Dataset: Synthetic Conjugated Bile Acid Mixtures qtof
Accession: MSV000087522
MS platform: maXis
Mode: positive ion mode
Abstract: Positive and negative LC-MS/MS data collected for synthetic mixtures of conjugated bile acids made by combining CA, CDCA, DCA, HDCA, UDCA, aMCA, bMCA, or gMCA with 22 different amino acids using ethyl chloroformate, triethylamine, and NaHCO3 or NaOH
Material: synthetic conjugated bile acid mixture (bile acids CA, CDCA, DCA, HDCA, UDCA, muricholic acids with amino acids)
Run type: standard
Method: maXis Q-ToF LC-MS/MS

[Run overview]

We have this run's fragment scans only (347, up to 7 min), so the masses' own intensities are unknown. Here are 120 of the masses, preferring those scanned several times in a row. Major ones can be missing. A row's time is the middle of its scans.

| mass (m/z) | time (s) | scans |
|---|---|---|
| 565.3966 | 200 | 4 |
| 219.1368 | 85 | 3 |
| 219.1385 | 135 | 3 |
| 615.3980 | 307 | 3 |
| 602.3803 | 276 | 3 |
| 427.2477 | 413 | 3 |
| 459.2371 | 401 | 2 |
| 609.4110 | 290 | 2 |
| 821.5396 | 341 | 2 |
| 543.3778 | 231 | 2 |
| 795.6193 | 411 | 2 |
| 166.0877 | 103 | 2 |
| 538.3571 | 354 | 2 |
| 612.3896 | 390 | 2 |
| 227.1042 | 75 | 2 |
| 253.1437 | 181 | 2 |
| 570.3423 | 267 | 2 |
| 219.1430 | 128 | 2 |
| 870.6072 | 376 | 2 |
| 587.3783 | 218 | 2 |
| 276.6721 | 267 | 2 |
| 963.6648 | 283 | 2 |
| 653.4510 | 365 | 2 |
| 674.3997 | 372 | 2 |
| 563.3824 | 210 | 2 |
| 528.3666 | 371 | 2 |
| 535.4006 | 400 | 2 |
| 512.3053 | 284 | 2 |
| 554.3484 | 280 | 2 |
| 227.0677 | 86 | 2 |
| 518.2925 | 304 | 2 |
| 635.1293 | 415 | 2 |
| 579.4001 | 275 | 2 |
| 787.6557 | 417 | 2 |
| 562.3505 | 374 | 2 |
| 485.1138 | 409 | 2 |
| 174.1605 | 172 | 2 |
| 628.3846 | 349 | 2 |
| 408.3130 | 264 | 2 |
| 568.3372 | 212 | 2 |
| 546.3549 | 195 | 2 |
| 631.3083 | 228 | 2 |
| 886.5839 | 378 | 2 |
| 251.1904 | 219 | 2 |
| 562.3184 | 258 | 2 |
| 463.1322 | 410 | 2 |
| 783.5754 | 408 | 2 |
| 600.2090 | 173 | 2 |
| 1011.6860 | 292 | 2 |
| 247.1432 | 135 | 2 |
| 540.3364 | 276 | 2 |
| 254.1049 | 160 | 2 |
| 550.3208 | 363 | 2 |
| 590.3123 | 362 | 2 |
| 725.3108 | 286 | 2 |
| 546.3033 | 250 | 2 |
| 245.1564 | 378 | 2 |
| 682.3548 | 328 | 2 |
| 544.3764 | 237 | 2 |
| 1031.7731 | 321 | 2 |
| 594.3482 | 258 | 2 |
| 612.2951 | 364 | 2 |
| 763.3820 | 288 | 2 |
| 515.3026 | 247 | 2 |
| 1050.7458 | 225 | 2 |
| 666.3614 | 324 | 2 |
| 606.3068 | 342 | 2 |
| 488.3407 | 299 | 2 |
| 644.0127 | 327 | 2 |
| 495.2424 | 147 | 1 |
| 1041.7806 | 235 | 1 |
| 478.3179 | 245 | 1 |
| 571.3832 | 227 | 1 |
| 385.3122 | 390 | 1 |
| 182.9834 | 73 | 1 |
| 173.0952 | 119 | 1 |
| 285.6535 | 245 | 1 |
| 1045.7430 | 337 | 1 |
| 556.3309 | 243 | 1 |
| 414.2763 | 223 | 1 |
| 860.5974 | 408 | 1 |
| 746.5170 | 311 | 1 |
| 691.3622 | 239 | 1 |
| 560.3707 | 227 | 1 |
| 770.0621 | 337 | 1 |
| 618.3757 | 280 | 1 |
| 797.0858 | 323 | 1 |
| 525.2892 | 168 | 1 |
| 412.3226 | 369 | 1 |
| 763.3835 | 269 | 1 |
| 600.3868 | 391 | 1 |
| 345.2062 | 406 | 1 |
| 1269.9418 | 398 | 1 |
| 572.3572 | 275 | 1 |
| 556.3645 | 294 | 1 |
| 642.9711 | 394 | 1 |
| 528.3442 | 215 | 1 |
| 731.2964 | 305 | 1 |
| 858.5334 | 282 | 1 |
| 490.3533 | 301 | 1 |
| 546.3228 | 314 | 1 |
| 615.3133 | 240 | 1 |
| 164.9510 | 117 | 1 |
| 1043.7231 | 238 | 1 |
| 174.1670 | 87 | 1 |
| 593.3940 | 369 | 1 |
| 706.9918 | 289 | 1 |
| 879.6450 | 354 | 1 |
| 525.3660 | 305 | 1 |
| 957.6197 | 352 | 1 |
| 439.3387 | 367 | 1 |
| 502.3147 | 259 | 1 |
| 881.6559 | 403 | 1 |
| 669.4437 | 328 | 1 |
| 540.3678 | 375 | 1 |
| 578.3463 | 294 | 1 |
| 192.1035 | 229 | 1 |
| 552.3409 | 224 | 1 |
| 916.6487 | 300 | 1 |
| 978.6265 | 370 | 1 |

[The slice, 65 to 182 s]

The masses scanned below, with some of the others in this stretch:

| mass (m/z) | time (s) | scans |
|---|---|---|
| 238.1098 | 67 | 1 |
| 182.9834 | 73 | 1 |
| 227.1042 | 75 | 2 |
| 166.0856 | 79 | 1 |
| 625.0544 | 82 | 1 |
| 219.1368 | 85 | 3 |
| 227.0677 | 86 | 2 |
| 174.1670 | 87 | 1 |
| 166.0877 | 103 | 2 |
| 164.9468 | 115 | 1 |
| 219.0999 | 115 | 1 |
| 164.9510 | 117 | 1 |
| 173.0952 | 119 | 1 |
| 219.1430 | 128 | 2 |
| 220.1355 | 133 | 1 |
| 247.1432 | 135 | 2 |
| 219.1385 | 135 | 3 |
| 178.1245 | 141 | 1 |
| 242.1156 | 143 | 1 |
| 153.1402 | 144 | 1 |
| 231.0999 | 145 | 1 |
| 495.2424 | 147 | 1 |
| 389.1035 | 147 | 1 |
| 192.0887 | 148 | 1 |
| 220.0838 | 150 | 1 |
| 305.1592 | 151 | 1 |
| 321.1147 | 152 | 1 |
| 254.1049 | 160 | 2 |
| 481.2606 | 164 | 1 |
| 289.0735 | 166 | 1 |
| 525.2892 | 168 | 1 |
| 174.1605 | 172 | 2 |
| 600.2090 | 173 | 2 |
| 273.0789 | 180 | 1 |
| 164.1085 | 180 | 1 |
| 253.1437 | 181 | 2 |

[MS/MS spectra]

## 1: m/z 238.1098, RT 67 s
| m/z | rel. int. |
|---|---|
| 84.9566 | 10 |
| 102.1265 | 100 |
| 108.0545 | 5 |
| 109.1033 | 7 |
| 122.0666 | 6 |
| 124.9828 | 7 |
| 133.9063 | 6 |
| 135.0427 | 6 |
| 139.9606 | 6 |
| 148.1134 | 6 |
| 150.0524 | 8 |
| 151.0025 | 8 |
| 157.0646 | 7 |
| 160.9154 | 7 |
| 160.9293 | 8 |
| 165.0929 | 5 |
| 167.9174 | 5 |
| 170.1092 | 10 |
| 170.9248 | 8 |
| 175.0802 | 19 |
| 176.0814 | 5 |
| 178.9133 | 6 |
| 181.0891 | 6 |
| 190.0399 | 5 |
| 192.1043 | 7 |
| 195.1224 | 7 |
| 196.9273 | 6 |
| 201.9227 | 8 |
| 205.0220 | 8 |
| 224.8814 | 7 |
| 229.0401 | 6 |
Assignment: Low-mass fragments fit 148.1134 C10H14N+, 109.1033 C8H13+. No formula scored well. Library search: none.

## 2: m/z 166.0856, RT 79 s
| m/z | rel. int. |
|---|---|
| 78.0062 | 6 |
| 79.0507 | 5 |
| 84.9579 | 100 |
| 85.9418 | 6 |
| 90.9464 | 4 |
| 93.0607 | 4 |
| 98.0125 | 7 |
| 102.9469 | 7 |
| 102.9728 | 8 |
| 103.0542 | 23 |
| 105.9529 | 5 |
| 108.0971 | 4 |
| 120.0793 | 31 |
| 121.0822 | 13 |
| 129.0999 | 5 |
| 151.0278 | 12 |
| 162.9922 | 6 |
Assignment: Best ion formula, uncertain: C9H12NO2+. This scan alone may not settle the call. Some main peaks are unassigned, so the spectrum may be mixed.

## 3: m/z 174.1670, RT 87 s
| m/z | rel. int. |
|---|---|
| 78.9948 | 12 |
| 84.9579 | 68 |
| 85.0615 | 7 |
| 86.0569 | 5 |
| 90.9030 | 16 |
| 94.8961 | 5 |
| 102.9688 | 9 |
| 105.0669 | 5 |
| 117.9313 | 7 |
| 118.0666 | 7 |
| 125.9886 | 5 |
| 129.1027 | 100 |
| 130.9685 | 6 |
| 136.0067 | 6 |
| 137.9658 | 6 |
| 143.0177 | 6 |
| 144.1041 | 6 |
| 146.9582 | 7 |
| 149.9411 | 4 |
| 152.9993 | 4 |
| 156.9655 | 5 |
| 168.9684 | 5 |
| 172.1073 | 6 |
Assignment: No formula scored well. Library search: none.

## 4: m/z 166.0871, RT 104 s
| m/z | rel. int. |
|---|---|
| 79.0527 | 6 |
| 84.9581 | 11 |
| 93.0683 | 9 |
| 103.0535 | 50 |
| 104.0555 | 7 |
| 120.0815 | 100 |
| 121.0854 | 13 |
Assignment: Best ion formula, uncertain: C9H12NO2+. This scan alone may not settle the call. (p = 0.50).
Assigned peaks:
  120.0815 = C8H10N+ (loss of CH2O2)
  103.0535 = C8H7+ (loss of CH5NO2)
Possible structures for C9H11NO2 [M+H]+ (probability):
  Phenylalanine, NC(Cc1ccccc1)C(=O)O (0.41)
  other (0.59)

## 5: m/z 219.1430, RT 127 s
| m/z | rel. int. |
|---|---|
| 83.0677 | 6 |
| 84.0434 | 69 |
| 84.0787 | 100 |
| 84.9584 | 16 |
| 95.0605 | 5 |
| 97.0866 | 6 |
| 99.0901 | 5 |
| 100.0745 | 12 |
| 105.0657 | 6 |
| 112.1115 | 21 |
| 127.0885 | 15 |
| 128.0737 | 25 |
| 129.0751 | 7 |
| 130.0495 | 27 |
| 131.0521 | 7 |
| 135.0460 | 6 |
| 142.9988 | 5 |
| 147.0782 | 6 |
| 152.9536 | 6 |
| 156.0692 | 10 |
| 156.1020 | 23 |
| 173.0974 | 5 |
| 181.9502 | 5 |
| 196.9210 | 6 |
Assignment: Low-mass fragments fit 105.0657 C3H9N2O2+. No formula scored well. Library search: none.

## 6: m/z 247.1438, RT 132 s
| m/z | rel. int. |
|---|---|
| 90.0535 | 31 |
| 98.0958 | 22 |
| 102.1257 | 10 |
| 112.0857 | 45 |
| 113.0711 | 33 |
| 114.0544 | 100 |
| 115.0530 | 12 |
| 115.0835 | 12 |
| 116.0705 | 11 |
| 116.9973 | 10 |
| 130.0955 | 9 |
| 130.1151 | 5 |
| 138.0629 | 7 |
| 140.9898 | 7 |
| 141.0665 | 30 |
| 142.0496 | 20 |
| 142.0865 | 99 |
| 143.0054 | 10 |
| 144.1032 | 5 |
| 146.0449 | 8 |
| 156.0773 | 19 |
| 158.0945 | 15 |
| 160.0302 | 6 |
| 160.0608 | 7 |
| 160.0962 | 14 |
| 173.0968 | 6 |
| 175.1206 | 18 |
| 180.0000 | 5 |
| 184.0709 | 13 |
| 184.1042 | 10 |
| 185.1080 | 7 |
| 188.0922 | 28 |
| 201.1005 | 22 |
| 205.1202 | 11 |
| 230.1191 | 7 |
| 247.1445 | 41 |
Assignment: Low-mass fragments fit 116.0705 C5H10NO2+, 98.0958 C6H12N+. No formula scored well. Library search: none.

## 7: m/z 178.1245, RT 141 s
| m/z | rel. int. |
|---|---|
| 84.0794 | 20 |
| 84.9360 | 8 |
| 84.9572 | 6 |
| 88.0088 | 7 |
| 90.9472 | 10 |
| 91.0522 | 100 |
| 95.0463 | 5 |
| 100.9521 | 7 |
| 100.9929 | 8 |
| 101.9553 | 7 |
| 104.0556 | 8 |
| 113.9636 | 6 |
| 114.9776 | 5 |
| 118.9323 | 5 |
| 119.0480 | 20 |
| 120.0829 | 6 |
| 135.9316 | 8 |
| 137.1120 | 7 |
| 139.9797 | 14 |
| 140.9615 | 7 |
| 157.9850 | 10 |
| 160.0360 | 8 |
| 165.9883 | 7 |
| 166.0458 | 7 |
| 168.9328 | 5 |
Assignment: Composition C11H16NO+; not identified further. This scan alone may not settle the call. Some main peaks are unassigned, so the spectrum may be mixed.

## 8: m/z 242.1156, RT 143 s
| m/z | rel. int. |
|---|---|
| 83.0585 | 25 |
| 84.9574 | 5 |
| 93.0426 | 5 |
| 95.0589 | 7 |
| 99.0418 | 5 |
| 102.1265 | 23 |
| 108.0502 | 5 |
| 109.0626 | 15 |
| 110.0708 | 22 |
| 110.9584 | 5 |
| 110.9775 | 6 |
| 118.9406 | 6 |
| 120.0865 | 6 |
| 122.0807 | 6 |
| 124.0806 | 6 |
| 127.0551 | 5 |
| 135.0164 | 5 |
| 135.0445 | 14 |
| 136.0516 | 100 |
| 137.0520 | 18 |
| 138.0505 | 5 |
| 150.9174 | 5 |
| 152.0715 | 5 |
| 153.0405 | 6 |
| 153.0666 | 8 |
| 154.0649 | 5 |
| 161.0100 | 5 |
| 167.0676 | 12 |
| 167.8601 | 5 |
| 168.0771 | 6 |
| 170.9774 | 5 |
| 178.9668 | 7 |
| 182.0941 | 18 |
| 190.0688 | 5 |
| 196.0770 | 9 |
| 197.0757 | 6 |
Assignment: Neutral losses: C2H4O2 to 182.0941. Low-mass fragments fit 122.0807 C4H12NO3+. No formula scored well. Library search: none.

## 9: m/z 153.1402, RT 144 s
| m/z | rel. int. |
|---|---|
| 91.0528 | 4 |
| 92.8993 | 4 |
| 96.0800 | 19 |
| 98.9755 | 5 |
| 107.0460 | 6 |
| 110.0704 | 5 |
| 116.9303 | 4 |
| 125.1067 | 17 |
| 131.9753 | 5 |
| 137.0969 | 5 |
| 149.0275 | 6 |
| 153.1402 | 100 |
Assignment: Best ion formula, uncertain: C9H17N2+.

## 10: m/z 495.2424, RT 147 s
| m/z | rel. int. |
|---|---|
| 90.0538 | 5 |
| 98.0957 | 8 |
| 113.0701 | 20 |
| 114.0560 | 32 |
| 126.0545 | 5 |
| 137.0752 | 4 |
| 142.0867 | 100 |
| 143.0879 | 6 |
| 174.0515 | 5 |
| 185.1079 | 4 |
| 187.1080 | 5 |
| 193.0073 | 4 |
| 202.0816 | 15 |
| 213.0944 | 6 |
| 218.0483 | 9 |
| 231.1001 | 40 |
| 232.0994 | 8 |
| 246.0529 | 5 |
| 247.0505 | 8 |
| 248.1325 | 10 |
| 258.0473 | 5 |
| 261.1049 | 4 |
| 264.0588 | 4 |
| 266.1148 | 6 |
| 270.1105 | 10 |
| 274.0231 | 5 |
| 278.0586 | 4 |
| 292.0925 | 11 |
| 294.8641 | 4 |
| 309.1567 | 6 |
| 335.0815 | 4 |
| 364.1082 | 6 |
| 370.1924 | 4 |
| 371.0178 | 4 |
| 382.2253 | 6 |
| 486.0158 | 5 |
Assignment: Best ion formula, uncertain: C18H35N6O10+. Another ion of the same compound would help confirm this. (p = 0.86).
Assigned peaks:
  370.1924 = C12H28N5O8+
  309.1567 = C13H25O8+
  292.0925 = C8H14N5O7+
  270.1105 = C11H16N3O5+
  266.1148 = C12H16N3O4+
  246.0529 = C11H8N3O4+
  232.0994 = C13H14NO3+
  187.1080 = C8H15N2O3+
  185.1079 = C12H13N2+
  174.0515 = C5H8N3O4+
  142.0867 = C7H12NO2+
  114.0560 = C5H8NO2+
  98.0957 = C6H12N+

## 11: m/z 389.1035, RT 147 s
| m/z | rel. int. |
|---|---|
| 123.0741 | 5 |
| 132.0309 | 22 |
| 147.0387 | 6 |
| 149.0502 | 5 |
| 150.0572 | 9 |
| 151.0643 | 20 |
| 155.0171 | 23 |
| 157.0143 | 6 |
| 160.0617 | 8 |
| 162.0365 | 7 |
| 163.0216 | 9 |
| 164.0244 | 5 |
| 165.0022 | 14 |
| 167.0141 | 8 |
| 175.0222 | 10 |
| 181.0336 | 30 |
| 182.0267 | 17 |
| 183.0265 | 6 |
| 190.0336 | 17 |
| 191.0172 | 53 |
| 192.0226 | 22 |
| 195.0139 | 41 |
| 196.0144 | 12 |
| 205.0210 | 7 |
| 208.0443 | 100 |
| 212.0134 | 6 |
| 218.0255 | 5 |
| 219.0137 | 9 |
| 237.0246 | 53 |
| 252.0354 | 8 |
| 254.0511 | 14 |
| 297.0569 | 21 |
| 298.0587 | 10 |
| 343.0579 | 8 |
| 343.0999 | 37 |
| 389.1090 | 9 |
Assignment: Reads as calcium adduct ion (CaC11H27NO9S+). (p = 0.53)

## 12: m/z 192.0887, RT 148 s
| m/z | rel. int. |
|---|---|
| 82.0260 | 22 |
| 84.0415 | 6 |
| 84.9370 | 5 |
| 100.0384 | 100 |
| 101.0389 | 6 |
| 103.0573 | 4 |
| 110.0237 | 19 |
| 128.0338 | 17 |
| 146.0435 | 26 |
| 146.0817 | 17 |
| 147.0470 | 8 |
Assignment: Low-mass fragments fit 146.0817 C6H12NO3+. Ranked ion formulas (unconfirmed): C7H14NO5+, score 0.43. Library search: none.

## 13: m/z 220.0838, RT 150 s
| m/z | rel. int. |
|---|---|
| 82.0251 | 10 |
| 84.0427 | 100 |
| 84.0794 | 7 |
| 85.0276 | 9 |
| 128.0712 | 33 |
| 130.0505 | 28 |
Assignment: No formula scored well. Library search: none.

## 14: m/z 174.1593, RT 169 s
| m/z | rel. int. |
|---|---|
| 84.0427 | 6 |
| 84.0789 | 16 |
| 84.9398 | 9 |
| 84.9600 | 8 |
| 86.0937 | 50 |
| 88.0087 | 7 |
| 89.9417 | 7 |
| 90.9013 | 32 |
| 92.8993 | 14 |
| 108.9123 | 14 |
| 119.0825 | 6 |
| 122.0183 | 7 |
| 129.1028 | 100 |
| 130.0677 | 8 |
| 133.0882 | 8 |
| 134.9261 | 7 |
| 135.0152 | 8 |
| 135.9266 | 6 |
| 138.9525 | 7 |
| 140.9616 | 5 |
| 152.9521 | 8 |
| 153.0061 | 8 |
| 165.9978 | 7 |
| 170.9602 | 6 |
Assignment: Best ion formula, uncertain: C8H20N3O+. This scan alone may not settle the call. Some main peaks are unassigned, so the spectrum may be mixed.

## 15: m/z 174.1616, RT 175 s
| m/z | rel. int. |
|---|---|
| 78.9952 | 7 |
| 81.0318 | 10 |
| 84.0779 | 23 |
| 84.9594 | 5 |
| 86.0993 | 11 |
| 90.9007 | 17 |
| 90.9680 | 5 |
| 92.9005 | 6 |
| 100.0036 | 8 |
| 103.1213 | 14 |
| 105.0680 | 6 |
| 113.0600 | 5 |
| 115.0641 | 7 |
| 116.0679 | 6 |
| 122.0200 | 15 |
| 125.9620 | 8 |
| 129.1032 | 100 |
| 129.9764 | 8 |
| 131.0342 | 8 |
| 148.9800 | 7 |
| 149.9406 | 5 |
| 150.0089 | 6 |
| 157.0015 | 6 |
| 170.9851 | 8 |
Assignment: Best ion formula, uncertain: C8H20N3O+. This scan alone may not settle the call. (p = 0.68).
Assigned peaks:
  129.1032 = C6H13N2O+ (loss of C2H7N)

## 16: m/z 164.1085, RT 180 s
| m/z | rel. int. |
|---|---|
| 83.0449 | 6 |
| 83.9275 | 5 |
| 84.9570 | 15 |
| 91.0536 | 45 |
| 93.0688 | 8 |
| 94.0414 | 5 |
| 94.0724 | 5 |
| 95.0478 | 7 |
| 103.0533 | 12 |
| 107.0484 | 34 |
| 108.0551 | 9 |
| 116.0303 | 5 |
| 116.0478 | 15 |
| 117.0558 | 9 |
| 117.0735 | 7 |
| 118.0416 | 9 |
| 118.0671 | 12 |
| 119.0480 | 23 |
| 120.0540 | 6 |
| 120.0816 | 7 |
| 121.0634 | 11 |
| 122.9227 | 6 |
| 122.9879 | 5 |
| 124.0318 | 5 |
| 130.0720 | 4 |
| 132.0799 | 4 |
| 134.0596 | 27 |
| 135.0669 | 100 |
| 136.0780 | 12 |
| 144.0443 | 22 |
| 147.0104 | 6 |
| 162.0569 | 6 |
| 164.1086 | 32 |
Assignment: Neutral losses: C2H4 to 136.0780, C2H6O to 118.0671. Low-mass fragments fit 120.0816 C8H10N+. No formula scored well. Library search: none.

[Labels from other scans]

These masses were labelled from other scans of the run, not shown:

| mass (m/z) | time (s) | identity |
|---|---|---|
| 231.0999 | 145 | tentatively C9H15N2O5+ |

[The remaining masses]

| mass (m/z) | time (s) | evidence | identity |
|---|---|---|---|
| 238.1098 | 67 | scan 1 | unknown |
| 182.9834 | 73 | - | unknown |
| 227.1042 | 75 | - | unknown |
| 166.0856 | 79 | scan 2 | tentatively C9H12NO2+ (the spectrum may be mixed) |
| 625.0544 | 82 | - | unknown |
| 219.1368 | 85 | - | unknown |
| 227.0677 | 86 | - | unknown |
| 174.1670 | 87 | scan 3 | unknown |
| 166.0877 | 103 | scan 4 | tentatively C9H12NO2+ |
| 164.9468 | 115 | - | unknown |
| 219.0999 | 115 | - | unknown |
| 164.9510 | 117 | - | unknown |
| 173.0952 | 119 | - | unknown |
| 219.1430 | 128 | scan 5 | unknown |
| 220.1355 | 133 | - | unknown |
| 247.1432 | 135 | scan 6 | unknown |
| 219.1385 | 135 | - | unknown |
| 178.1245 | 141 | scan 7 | probably C11H16NO+ (the spectrum may be mixed) |
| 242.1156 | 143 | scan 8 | unknown |
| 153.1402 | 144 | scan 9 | tentatively C9H17N2+ |
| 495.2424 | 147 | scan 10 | tentatively C18H35N6O10+ |
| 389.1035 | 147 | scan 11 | probably a calcium adduct ion |
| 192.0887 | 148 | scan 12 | unknown |
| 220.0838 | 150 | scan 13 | unknown |
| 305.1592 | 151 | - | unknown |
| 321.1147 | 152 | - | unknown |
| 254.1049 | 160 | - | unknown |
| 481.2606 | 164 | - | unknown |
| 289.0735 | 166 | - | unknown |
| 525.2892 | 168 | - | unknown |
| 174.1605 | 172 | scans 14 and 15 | tentatively C8H20N3O+ (the spectrum may be mixed) |
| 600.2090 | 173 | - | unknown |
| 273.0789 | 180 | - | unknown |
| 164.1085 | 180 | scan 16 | unknown |
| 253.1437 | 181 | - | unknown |